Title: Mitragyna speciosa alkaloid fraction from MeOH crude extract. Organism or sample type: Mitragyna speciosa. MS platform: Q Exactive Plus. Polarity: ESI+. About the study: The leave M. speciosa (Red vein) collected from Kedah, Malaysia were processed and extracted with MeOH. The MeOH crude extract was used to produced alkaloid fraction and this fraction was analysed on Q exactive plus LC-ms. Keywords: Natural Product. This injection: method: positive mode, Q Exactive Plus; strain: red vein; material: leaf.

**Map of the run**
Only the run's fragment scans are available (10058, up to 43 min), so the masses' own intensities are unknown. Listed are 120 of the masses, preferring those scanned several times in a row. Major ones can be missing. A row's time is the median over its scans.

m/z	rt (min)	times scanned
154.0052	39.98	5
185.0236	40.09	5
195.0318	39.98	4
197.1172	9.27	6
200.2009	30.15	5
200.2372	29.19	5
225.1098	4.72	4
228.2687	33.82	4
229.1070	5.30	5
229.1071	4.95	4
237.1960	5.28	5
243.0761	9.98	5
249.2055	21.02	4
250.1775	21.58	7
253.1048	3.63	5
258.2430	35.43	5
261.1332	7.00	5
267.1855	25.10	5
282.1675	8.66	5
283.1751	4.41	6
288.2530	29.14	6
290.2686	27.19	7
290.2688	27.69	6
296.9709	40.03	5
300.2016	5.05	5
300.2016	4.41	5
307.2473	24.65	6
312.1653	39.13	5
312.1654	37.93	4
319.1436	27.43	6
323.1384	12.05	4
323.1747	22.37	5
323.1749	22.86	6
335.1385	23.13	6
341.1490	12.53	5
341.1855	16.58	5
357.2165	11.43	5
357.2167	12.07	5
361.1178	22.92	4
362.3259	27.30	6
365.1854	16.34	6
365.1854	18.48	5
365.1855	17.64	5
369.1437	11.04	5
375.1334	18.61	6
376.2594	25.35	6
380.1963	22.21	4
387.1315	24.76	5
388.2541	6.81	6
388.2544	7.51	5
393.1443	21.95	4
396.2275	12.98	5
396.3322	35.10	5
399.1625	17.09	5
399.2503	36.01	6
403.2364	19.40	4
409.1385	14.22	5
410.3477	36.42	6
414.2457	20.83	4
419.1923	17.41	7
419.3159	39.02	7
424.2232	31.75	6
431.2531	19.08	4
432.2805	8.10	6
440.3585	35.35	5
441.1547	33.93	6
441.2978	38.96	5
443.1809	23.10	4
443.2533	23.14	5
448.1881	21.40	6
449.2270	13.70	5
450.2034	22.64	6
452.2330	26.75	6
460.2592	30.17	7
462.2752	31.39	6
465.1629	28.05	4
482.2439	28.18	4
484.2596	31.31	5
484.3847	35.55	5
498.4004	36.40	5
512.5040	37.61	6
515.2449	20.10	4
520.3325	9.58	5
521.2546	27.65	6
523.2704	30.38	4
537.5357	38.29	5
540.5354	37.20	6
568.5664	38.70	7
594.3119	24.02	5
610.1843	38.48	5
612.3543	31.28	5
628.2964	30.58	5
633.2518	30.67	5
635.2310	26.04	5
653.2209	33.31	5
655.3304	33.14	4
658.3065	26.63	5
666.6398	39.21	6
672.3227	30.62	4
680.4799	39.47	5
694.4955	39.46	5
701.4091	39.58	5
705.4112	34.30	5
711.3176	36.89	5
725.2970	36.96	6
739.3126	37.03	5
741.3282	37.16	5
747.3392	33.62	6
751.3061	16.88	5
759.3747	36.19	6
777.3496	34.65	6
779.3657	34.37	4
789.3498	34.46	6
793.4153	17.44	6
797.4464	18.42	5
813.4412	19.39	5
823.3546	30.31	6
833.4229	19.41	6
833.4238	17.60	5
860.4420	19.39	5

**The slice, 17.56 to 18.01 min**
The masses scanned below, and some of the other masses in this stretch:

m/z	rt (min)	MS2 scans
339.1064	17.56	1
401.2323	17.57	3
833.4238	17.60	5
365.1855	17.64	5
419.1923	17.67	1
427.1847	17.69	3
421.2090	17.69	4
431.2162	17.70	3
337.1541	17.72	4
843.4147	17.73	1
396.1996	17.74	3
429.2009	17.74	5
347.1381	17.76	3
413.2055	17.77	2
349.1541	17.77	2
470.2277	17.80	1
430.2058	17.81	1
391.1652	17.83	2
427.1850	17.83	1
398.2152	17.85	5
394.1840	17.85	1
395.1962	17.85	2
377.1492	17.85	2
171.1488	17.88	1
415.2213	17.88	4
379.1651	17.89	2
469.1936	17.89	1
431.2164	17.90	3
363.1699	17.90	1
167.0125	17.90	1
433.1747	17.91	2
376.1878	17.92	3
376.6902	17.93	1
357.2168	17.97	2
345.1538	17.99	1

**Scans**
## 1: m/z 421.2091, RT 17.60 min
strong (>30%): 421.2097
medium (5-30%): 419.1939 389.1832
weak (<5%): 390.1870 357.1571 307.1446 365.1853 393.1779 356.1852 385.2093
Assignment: The ion is C23H30N2NaO4+.

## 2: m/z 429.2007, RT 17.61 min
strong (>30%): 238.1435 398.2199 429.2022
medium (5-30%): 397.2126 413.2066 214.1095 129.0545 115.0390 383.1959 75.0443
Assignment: C23H29N2O6+; most likely C23H28N2O6 as [M+H]+. No structure assigned. (p = 0.87).
Peak formulas, by exact mass:
  75.0443 C3H7O2+
  115.0390 C5H7O3+
  129.0545 C6H9O3+
  214.1095 C13H14N2O+•
  238.1435 C13H20NO3+ (loss of C10H9NO3)
  383.1959 C22H27N2O4+ (loss of CH2O2)
  429.2022 C23H29N2O6+ (precursor)

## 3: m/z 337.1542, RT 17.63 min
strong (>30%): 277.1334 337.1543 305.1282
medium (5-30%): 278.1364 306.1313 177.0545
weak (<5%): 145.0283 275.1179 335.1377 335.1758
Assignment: C20H21N2O3+; most likely C20H20N2O3 as [M+H]+. No structure assigned. (p = 0.82).
Peak formulas, by exact mass:
  177.0545 C10H9O3+ (loss of C10H12N2)
  277.1334 C18H17N2O+ (loss of C2H4O2)
  305.1282 C19H17N2O2+ (loss of CH4O)
  337.1543 C20H21N2O3+ (precursor)

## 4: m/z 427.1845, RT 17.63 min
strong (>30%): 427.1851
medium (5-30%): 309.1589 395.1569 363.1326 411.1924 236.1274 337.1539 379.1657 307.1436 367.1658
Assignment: Likely metal adduct ion. (p = 0.58)

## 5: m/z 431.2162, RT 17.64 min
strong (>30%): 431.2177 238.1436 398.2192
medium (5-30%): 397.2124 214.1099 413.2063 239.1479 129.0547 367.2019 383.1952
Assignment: [M+H]+ of C23H30N2O6; a weak lead is CCC1CN2CCC3(OO)C(=Nc4cccc(OC)c43)C2CC1C(=COC)C(=O)OC or something close to it. (p = 0.51). Class: Corynanthean-type alkaloids.
Possible structures for C23H30N2O6 [M+H]+ (probability):
  CCC1CN2CCC3(OO)C(=Nc4cccc(OC)c43)C2CC1C(=COC)C(=O)OC: 18%
  none of these: 82%
Peak formulas, by exact mass:
  129.0547 C6H9O3+
  214.1099 C13H14N2O+•
  238.1436 C13H20NO3+ (loss of C10H11NO3)
  367.2019 C22H27N2O3+ (loss of CH2O2 + H2O)
  383.1952 C22H27N2O4+ (loss of CH4O2)
  413.2063 C23H29N2O5+ (loss of H2O)
  431.2177 C23H31N2O6+ (precursor)

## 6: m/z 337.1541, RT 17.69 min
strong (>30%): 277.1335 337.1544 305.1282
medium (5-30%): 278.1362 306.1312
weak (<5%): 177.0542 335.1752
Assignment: C20H21N2O3+; most likely C20H20N2O3 as [M+H]+. No structure assigned. (p = 0.82).
Peak formulas, by exact mass:
  277.1335 C18H17N2O+ (loss of C2H4O2)
  305.1282 C19H17N2O2+ (loss of CH4O)
  337.1544 C20H21N2O3+ (precursor)

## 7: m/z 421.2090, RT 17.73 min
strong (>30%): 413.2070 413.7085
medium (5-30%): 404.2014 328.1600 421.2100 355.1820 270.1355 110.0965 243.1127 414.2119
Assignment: The ion is C23H30N2NaO4+. A better scan would help confirm this. Some main peaks are unassigned, so the spectrum may be mixed.

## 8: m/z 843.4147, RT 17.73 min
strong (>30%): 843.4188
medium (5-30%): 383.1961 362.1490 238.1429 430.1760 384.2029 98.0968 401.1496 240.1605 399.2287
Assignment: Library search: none. No formula scored well. Fragments with one fitting formula: 98.0968 C6H12N+.

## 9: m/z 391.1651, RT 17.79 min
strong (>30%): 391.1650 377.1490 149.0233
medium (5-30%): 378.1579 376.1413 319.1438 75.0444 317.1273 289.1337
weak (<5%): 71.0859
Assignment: Best ion formula, uncertain: C23H23N2O4+. (p = 0.56).
Peak formulas, by exact mass:
  71.0859 C5H11+
  75.0444 C3H7O2+
  149.0233 C8H5O3+
  289.1337 C19H17N2O+ (loss of C4H6O3)
  317.1273 C20H17N2O2+ (loss of C3H6O2)
  319.1438 C20H19N2O2+ (loss of C3H4O2)
  376.1413 C22H20N2O4+•
  377.1490 C22H21N2O4+ (loss of CH2)
  378.1579 C22H22N2O4+•
  391.1650 C23H23N2O4+ (precursor)

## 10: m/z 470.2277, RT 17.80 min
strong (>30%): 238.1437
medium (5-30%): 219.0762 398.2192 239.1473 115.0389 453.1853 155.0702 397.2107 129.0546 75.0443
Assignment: Best ion formula, uncertain: C25H32N3O6+. (p = 0.88).
Peak formulas, by exact mass:
  75.0443 C3H7O2+
  115.0389 C5H7O3+
  129.0546 C6H9O3+
  155.0702 C8H11O3+
  219.0762 C11H11N2O3+
  238.1437 C13H20NO3+
  397.2107 C23H29N2O4+ (loss of C2H3NO2)
  398.2192 C23H30N2O4+•

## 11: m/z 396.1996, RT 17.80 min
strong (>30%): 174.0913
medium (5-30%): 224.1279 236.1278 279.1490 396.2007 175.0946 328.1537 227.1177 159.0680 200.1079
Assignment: C23H27N2O4+; most likely C23H26N2O4 as [M+H]+. No structure assigned. The selected precursor is its M+1 isotope peak. (p = 0.81)

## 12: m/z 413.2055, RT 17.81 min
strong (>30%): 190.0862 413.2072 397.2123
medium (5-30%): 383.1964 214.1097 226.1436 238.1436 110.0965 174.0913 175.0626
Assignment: C23H29N2O5+; most likely C23H28N2O5 as [M+H]+. No structure assigned. (p = 0.89). Class: Corynanthean-type alkaloids.
Peak formulas, by exact mass:
  110.0965 C7H12N+
  174.0913 C11H12NO+
  190.0862 C11H12NO2+
  214.1097 C13H14N2O+•
  226.1436 C12H20NO3+ (loss of C11H9NO2)
  238.1436 C13H20NO3+ (loss of C10H9NO2)
  383.1964 C22H27N2O4+ (loss of CH2O)
  413.2072 C23H29N2O5+ (precursor)

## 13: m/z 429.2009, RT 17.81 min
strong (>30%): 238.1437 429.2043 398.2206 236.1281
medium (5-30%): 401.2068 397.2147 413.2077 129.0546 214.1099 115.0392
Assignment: C23H29N2O6+; most likely C23H28N2O6 as [M+H]+. No structure assigned. (p = 0.84).
Peak formulas, by exact mass:
  115.0392 C5H7O3+
  129.0546 C6H9O3+
  214.1099 C13H14N2O+•
  236.1281 C13H18NO3+ (loss of C10H11NO3)
  238.1437 C13H20NO3+ (loss of C10H9NO3)
  401.2068 C22H29N2O5+ (loss of CO)
  429.2043 C23H29N2O6+ (precursor)

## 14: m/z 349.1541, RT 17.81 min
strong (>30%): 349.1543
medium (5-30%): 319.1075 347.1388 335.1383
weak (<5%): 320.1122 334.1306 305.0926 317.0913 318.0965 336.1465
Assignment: C21H21N2O3+; most likely C21H20N2O3 as [M+H]+. No structure assigned. (p = 0.79).
Peak formulas, by exact mass:
  305.0926 C18H13N2O3+ (loss of C3H8)
  319.1075 C19H15N2O3+ (loss of C2H6)
  335.1383 C20H19N2O3+ (loss of CH2)
  349.1543 C21H21N2O3+ (precursor)

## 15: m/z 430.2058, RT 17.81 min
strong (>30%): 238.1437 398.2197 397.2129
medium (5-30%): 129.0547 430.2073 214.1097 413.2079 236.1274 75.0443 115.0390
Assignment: C23H29N2O6+; most likely C23H28N2O6 as [M+H]+. No structure assigned. The selected precursor is its M+1 isotope peak. (p = 0.77)

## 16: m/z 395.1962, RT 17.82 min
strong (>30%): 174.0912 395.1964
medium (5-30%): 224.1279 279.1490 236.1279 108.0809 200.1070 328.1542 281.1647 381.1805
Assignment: C23H27N2O4+; most likely C23H26N2O4 as [M+H]+. No structure assigned. (p = 0.86).
Peak formulas, by exact mass:
  108.0809 C7H10N+
  174.0912 C11H12NO+
  200.1070 C13H14NO+ (loss of C10H13NO3)
  224.1279 C12H18NO3+ (loss of C11H9NO)
  236.1279 C13H18NO3+ (loss of C10H9NO)
  279.1490 C18H19N2O+ (loss of C5H8O3)
  281.1647 C18H21N2O+ (loss of C5H6O3)
  328.1542 C19H22NO4+ (loss of C4H5N)
  381.1805 C22H25N2O4+ (loss of CH2)
  395.1964 C23H27N2O4+ (precursor)

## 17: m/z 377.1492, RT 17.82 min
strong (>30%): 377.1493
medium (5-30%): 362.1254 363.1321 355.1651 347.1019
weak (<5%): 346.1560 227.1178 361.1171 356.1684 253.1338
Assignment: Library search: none. No formula scored well.

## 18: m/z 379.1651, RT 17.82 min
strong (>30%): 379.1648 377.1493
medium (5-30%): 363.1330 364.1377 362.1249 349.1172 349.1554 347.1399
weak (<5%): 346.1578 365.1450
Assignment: Best ion formula, uncertain: C22H23N2O4+. Possibly formed in the source.

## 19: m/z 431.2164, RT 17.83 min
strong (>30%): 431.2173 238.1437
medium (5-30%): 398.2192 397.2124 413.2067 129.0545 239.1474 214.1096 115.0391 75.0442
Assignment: [M+H]+ of C23H30N2O6; a weak lead is CCC1CN2CCC3(OO)C(=Nc4cccc(OC)c43)C2CC1C(=COC)C(=O)OC or something close to it. (p = 0.51). Class: Corynanthean-type alkaloids.
Possible structures for C23H30N2O6 [M+H]+ (probability):
  CCC1CN2CCC3(OO)C(=Nc4cccc(OC)c43)C2CC1C(=COC)C(=O)OC: 17%
  none of these: 83%
Peak formulas, by exact mass:
  75.0442 C3H7O2+
  115.0391 C5H7O3+
  129.0545 C6H9O3+
  214.1096 C13H14N2O+•
  238.1437 C13H20NO3+ (loss of C10H11NO3)
  413.2067 C23H29N2O5+ (loss of H2O)
  431.2173 C23H31N2O6+ (precursor)

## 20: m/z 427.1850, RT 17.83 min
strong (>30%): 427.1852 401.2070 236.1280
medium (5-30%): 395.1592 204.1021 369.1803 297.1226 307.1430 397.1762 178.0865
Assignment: Best ion formula, uncertain: C23H27N2O6+. (p = 0.72).
Peak formulas, by exact mass:
  178.0865 C10H12NO2+
  204.1021 C12H14NO2+
  236.1280 C13H18NO3+ (loss of C10H9NO3)
  297.1226 C17H17N2O3+ (loss of C6H10O3)
  307.1430 C19H19N2O2+ (loss of C4H8O4)
  369.1803 C21H25N2O4+ (loss of C2H2O2)
  395.1592 C22H23N2O5+ (loss of CH4O)
  397.1762 C22H25N2O5+ (loss of CH2O)
  427.1852 C23H27N2O6+ (precursor)

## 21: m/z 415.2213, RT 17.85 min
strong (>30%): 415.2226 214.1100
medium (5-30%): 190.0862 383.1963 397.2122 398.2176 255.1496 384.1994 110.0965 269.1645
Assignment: [M+H]+ of C23H30N2O5; probably 7-Hydroxymitragynine, CCC1CN2CCC3(O)C(=Nc4cccc(OC)c43)C2CC1C(=COC)C(=O)OC or a near isomer. (p = 0.72).
Peak formulas, by exact mass:
  110.0965 C7H12N+
  190.0862 C11H12NO2+
  214.1100 C13H14N2O+•
  255.1496 C16H19N2O+ (loss of C7H12O4)
  269.1645 C17H21N2O+ (loss of C6H10O4)
  383.1963 C22H27N2O4+ (loss of CH4O)
  397.2122 C23H29N2O4+ (loss of H2O)
  415.2226 C23H31N2O5+ (precursor)

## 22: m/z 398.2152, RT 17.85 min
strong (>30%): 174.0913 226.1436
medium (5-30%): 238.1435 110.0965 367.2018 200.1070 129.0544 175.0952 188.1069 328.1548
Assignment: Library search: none. Ranked ion formulas (unconfirmed): C20H32NO7+, score 0.18. Fragments with one fitting formula: 110.0965 C7H12N+.

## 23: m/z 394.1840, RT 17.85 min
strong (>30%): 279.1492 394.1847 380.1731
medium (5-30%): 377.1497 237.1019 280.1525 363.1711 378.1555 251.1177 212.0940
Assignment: Best ion formula, uncertain: C23H25N2O4+. The selected precursor is its M+1 isotope peak. (p = 0.70)

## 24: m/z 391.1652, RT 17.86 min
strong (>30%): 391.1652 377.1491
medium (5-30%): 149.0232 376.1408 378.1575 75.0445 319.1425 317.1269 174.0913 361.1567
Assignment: Best ion formula, uncertain: C23H23N2O4+. (p = 0.56).
Peak formulas, by exact mass:
  75.0445 C3H7O2+
  149.0232 C8H5O3+
  174.0913 C11H12NO+
  317.1269 C20H17N2O2+ (loss of C3H6O2)
  319.1425 C20H19N2O2+ (loss of C3H4O2)
  361.1567 C22H21N2O3+ (loss of CH2O)
  376.1408 C22H20N2O4+•
  377.1491 C22H21N2O4+ (loss of CH2)
  378.1575 C22H22N2O4+•
  391.1652 C23H23N2O4+ (precursor)

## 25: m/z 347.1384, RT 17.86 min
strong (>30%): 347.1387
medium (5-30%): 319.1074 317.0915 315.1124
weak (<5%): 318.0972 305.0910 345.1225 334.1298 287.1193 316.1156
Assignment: Best ion formula, uncertain: C21H19N2O3+. (p = 0.63).
Peak formulas, by exact mass:
  287.1193 C19H15N2O+ (loss of C2H4O2)
  305.0910 C18H13N2O3+ (loss of C3H6)
  315.1124 C20H15N2O2+ (loss of CH4O)
  317.0915 C19H13N2O3+ (loss of C2H6)
  319.1074 C19H15N2O3+ (loss of C2H4)
  334.1298 C20H18N2O3+•
  347.1387 C21H19N2O3+ (precursor)

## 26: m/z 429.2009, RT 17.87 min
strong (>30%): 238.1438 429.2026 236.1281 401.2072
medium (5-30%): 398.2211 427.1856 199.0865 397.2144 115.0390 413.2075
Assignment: C23H29N2O6+; most likely C23H28N2O6 as [M+H]+. No structure assigned. (p = 0.83).
Peak formulas, by exact mass:
  115.0390 C5H7O3+
  199.0865 C12H11N2O+
  236.1281 C13H18NO3+ (loss of C10H11NO3)
  238.1438 C13H20NO3+ (loss of C10H9NO3)
  401.2072 C22H29N2O5+ (loss of CO)
  429.2026 C23H29N2O6+ (precursor)

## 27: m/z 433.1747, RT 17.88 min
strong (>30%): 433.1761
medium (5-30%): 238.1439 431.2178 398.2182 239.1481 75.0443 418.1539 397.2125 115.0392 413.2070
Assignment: Best ion formula, uncertain: C23H26N2NaO5+. This ion alone may not settle the call.

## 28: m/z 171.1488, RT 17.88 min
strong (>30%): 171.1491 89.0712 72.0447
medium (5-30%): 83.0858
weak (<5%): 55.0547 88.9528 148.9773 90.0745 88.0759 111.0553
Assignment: C9H19N2O+; most likely C9H18N2O as [M+H]+. No structure assigned. (p = 0.90).
Possible structures for C9H18N2O [M+H]+ (probability):
  3-Cyclohexyl-1,1-dimethylurea, CN(C)C(=O)NC1CCCCC1: 14%
  none of these: 86%
Peak formulas, by exact mass:
  55.0547 C4H7+ (loss of C5H12N2O)
  72.0447 C3H6NO+ (loss of C6H13N)
  83.0858 C6H11+ (loss of C3H8N2O)
  89.0712 C3H9N2O+ (loss of C6H10)
  171.1491 C9H19N2O+ (precursor)

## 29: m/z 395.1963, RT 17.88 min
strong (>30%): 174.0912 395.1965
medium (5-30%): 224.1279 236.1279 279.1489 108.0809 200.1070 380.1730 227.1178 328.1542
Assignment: C23H27N2O4+; most likely C23H26N2O4 as [M+H]+. No structure assigned. (p = 0.87).
Peak formulas, by exact mass:
  108.0809 C7H10N+
  174.0912 C11H12NO+
  200.1070 C13H14NO+ (loss of C10H13NO3)
  224.1279 C12H18NO3+ (loss of C11H9NO)
  227.1178 C14H15N2O+ (loss of C9H12O3)
  236.1279 C13H18NO3+ (loss of C10H9NO)
  279.1489 C18H19N2O+ (loss of C5H8O3)
  328.1542 C19H22NO4+ (loss of C4H5N)
  395.1965 C23H27N2O4+ (precursor)

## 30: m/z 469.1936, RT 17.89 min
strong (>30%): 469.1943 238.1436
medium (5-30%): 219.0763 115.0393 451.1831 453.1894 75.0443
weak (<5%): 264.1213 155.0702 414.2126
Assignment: C23H30N2NaO7+; most likely C23H30N2O7 as [M+Na]+. No structure assigned. This ion alone may not settle the call. (p = 0.91).
Peak formulas, by exact mass:
  75.0443 C3H7O2+
  115.0393 C5H7O3+
  155.0702 C8H11O3+
  219.0763 C11H11N2O3+
  238.1436 C13H20NO3+
  264.1213 C12H19NNaO4+
  451.1831 C23H28N2NaO6+ (loss of H2O)
  469.1943 C23H30N2NaO7+ (precursor)

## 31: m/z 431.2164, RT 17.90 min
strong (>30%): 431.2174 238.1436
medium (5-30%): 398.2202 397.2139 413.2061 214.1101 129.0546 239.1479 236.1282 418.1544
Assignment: [M+H]+ of C23H30N2O6; a weak lead is CCC1CN2CCC3(OO)C(=Nc4cccc(OC)c43)C2CC1C(=COC)C(=O)OC or something close to it. (p = 0.51). Class: Corynanthean-type alkaloids.
Possible structures for C23H30N2O6 [M+H]+ (probability):
  CCC1CN2CCC3(OO)C(=Nc4cccc(OC)c43)C2CC1C(=COC)C(=O)OC: 17%
  none of these: 83%
Peak formulas, by exact mass:
  129.0546 C6H9O3+
  214.1101 C13H14N2O+•
  236.1282 C13H18NO3+ (loss of C10H13NO3)
  238.1436 C13H20NO3+ (loss of C10H11NO3)
  413.2061 C23H29N2O5+ (loss of H2O)
  431.2174 C23H31N2O6+ (precursor)

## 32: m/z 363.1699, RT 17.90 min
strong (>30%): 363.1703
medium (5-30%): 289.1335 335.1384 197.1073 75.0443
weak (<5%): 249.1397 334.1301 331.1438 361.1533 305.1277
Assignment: C22H23N2O3+; most likely C22H22N2O3 as [M+H]+. No structure assigned. (p = 0.86).
Peak formulas, by exact mass:
  75.0443 C3H7O2+
  197.1073 C13H13N2+ (loss of C9H10O3)
  249.1397 C17H17N2+ (loss of C5H6O3)
  289.1335 C19H17N2O+ (loss of C3H6O2)
  305.1277 C19H17N2O2+ (loss of C3H6O)
  331.1438 C21H19N2O2+ (loss of CH4O)
  334.1301 C20H18N2O3+•
  335.1384 C20H19N2O3+ (loss of C2H4)
  363.1703 C22H23N2O3+ (precursor)

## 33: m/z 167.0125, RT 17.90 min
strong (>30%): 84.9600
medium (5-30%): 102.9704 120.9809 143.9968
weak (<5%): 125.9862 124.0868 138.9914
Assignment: Likely inorganic or metal-containing ion. (p = 0.80)

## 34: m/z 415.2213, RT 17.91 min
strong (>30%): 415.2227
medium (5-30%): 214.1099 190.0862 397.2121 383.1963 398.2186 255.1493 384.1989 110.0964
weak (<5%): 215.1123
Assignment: [M+H]+ of C23H30N2O5; probably 7-Hydroxymitragynine, CCC1CN2CCC3(O)C(=Nc4cccc(OC)c43)C2CC1C(=COC)C(=O)OC or a near isomer. (p = 0.72). Class: Corynanthean-type alkaloids.
Peak formulas, by exact mass:
  110.0964 C7H12N+
  190.0862 C11H12NO2+
  214.1099 C13H14N2O+•
  255.1493 C16H19N2O+ (loss of C7H12O4)
  383.1963 C22H27N2O4+ (loss of CH4O)
  397.2121 C23H29N2O4+ (loss of H2O)
  398.2186 C23H30N2O4+•
  415.2227 C23H31N2O5+ (precursor)

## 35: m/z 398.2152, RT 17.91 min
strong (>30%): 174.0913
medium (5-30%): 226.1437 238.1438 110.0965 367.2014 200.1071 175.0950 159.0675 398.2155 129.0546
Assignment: C23H29N2O4+; most likely C23H28N2O4 as [M+H]+. No structure assigned. The selected precursor is its M+1 isotope peak. (p = 0.82)

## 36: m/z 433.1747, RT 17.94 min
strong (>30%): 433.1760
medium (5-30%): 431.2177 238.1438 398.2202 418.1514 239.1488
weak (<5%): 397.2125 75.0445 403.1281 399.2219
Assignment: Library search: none. No formula scored well. Fragments with one fitting formula: 75.0445 C3H7O2+.

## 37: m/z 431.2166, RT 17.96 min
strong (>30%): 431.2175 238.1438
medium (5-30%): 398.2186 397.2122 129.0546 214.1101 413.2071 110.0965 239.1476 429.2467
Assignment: [M+H]+ of C23H30N2O6; a weak lead is CCC1CN2CCC3(OO)C(=Nc4cccc(OC)c43)C2CC1C(=COC)C(=O)OC or something close to it. (p = 0.51). Class: Corynanthean-type alkaloids.
Possible structures for C23H30N2O6 [M+H]+ (probability):
  CCC1CN2CCC3(OO)C(=Nc4cccc(OC)c43)C2CC1C(=COC)C(=O)OC: 17%
  none of these: 83%
Peak formulas, by exact mass:
  110.0965 C7H12N+
  129.0546 C6H9O3+
  214.1101 C13H14N2O+•
  238.1438 C13H20NO3+ (loss of C10H11NO3)
  413.2071 C23H29N2O5+ (loss of H2O)
  431.2175 C23H31N2O6+ (precursor)

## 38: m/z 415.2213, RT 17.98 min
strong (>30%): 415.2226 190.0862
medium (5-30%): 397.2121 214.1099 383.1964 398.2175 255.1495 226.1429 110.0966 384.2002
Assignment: [M+H]+ of C23H30N2O5; probably 7-Hydroxymitragynine, CCC1CN2CCC3(O)C(=Nc4cccc(OC)c43)C2CC1C(=COC)C(=O)OC or a near isomer. (p = 0.71).
Peak formulas, by exact mass:
  110.0966 C7H12N+
  190.0862 C11H12NO2+
  214.1099 C13H14N2O+•
  226.1429 C12H20NO3+ (loss of C11H11NO2)
  255.1495 C16H19N2O+ (loss of C7H12O4)
  383.1964 C22H27N2O4+ (loss of CH4O)
  397.2121 C23H29N2O4+ (loss of H2O)
  415.2226 C23H31N2O5+ (precursor)

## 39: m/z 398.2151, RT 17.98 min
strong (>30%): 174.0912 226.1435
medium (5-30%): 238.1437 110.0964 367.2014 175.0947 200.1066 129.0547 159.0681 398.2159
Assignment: C23H29N2O4+; most likely C23H28N2O4 as [M+H]+. No structure assigned. The selected precursor is its M+1 isotope peak. (p = 0.80)

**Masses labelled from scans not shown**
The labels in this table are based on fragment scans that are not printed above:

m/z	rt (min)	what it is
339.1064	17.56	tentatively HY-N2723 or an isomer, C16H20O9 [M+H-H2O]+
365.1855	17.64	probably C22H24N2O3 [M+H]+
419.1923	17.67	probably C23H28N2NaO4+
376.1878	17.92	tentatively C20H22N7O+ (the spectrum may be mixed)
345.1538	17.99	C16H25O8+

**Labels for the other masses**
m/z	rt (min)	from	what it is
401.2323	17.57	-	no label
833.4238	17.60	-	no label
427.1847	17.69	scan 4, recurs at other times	probably a metal adduct ion (perhaps background, or a peak's tail)
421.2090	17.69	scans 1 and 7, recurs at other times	probably C23H30N2NaO4+ (perhaps background, or a peak's tail)
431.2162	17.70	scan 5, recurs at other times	tentatively CCC1CN2CCC3(OO)C(=Nc4cccc(OC)c43)C2CC1C(=COC)C(=O)OC or an isomer, C23H30N2O6 [M+H]+ (perhaps background, or a peak's tail)
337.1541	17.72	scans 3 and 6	probably C20H20N2O3 [M+H]+
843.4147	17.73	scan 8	no label
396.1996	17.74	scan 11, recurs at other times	perhaps an isotope peak of C23H27N2O4+ (perhaps background, or a peak's tail)
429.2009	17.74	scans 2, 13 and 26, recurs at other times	probably C23H28N2O6 [M+H]+ (perhaps background, or a peak's tail)
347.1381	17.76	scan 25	tentatively C21H19N2O3+
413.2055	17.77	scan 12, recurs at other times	probably C23H28N2O5 [M+H]+ (perhaps background, or a peak's tail)
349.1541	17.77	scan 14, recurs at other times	probably C21H20N2O3 [M+H]+ (perhaps background, or a peak's tail)
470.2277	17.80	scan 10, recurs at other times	tentatively C25H32N3O6+ (perhaps background, or a peak's tail)
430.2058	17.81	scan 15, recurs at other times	perhaps an isotope peak of C23H29N2O6+ (perhaps background, or a peak's tail)
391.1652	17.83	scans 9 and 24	tentatively C23H23N2O4+
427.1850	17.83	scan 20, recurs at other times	tentatively C23H27N2O6+ (perhaps background, or a peak's tail)
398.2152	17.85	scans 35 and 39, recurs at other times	perhaps an isotope peak of C23H29N2O4+ (perhaps background, or a peak's tail)
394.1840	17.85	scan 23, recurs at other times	perhaps an isotope peak of C23H25N2O4+ (perhaps background, or a peak's tail)
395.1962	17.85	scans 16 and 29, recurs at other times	probably C23H26N2O4 [M+H]+ (perhaps background, or a peak's tail)
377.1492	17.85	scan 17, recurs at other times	no label (perhaps background, or a peak's tail)
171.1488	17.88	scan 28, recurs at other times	probably C9H18N2O [M+H]+ (perhaps background, or a peak's tail)
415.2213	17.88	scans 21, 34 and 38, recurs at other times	likely 7-Hydroxymitragynine or an isomer, C23H30N2O5 [M+H]+ (perhaps background, or a peak's tail)
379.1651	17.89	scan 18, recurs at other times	tentatively C22H23N2O4+ (perhaps background, or a peak's tail)
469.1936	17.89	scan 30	probably C23H30N2O7 [M+Na]+
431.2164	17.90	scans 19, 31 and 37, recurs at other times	tentatively CCC1CN2CCC3(OO)C(=Nc4cccc(OC)c43)C2CC1C(=COC)C(=O)OC or an isomer, C23H30N2O6 [M+H]+ (perhaps background, or a peak's tail)
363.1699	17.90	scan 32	probably C22H22N2O3 [M+H]+
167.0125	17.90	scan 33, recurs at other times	probably an inorganic or metal-containing ion (perhaps background, or a peak's tail)
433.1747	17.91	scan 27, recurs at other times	tentatively C23H26N2NaO5+ (perhaps background, or a peak's tail)
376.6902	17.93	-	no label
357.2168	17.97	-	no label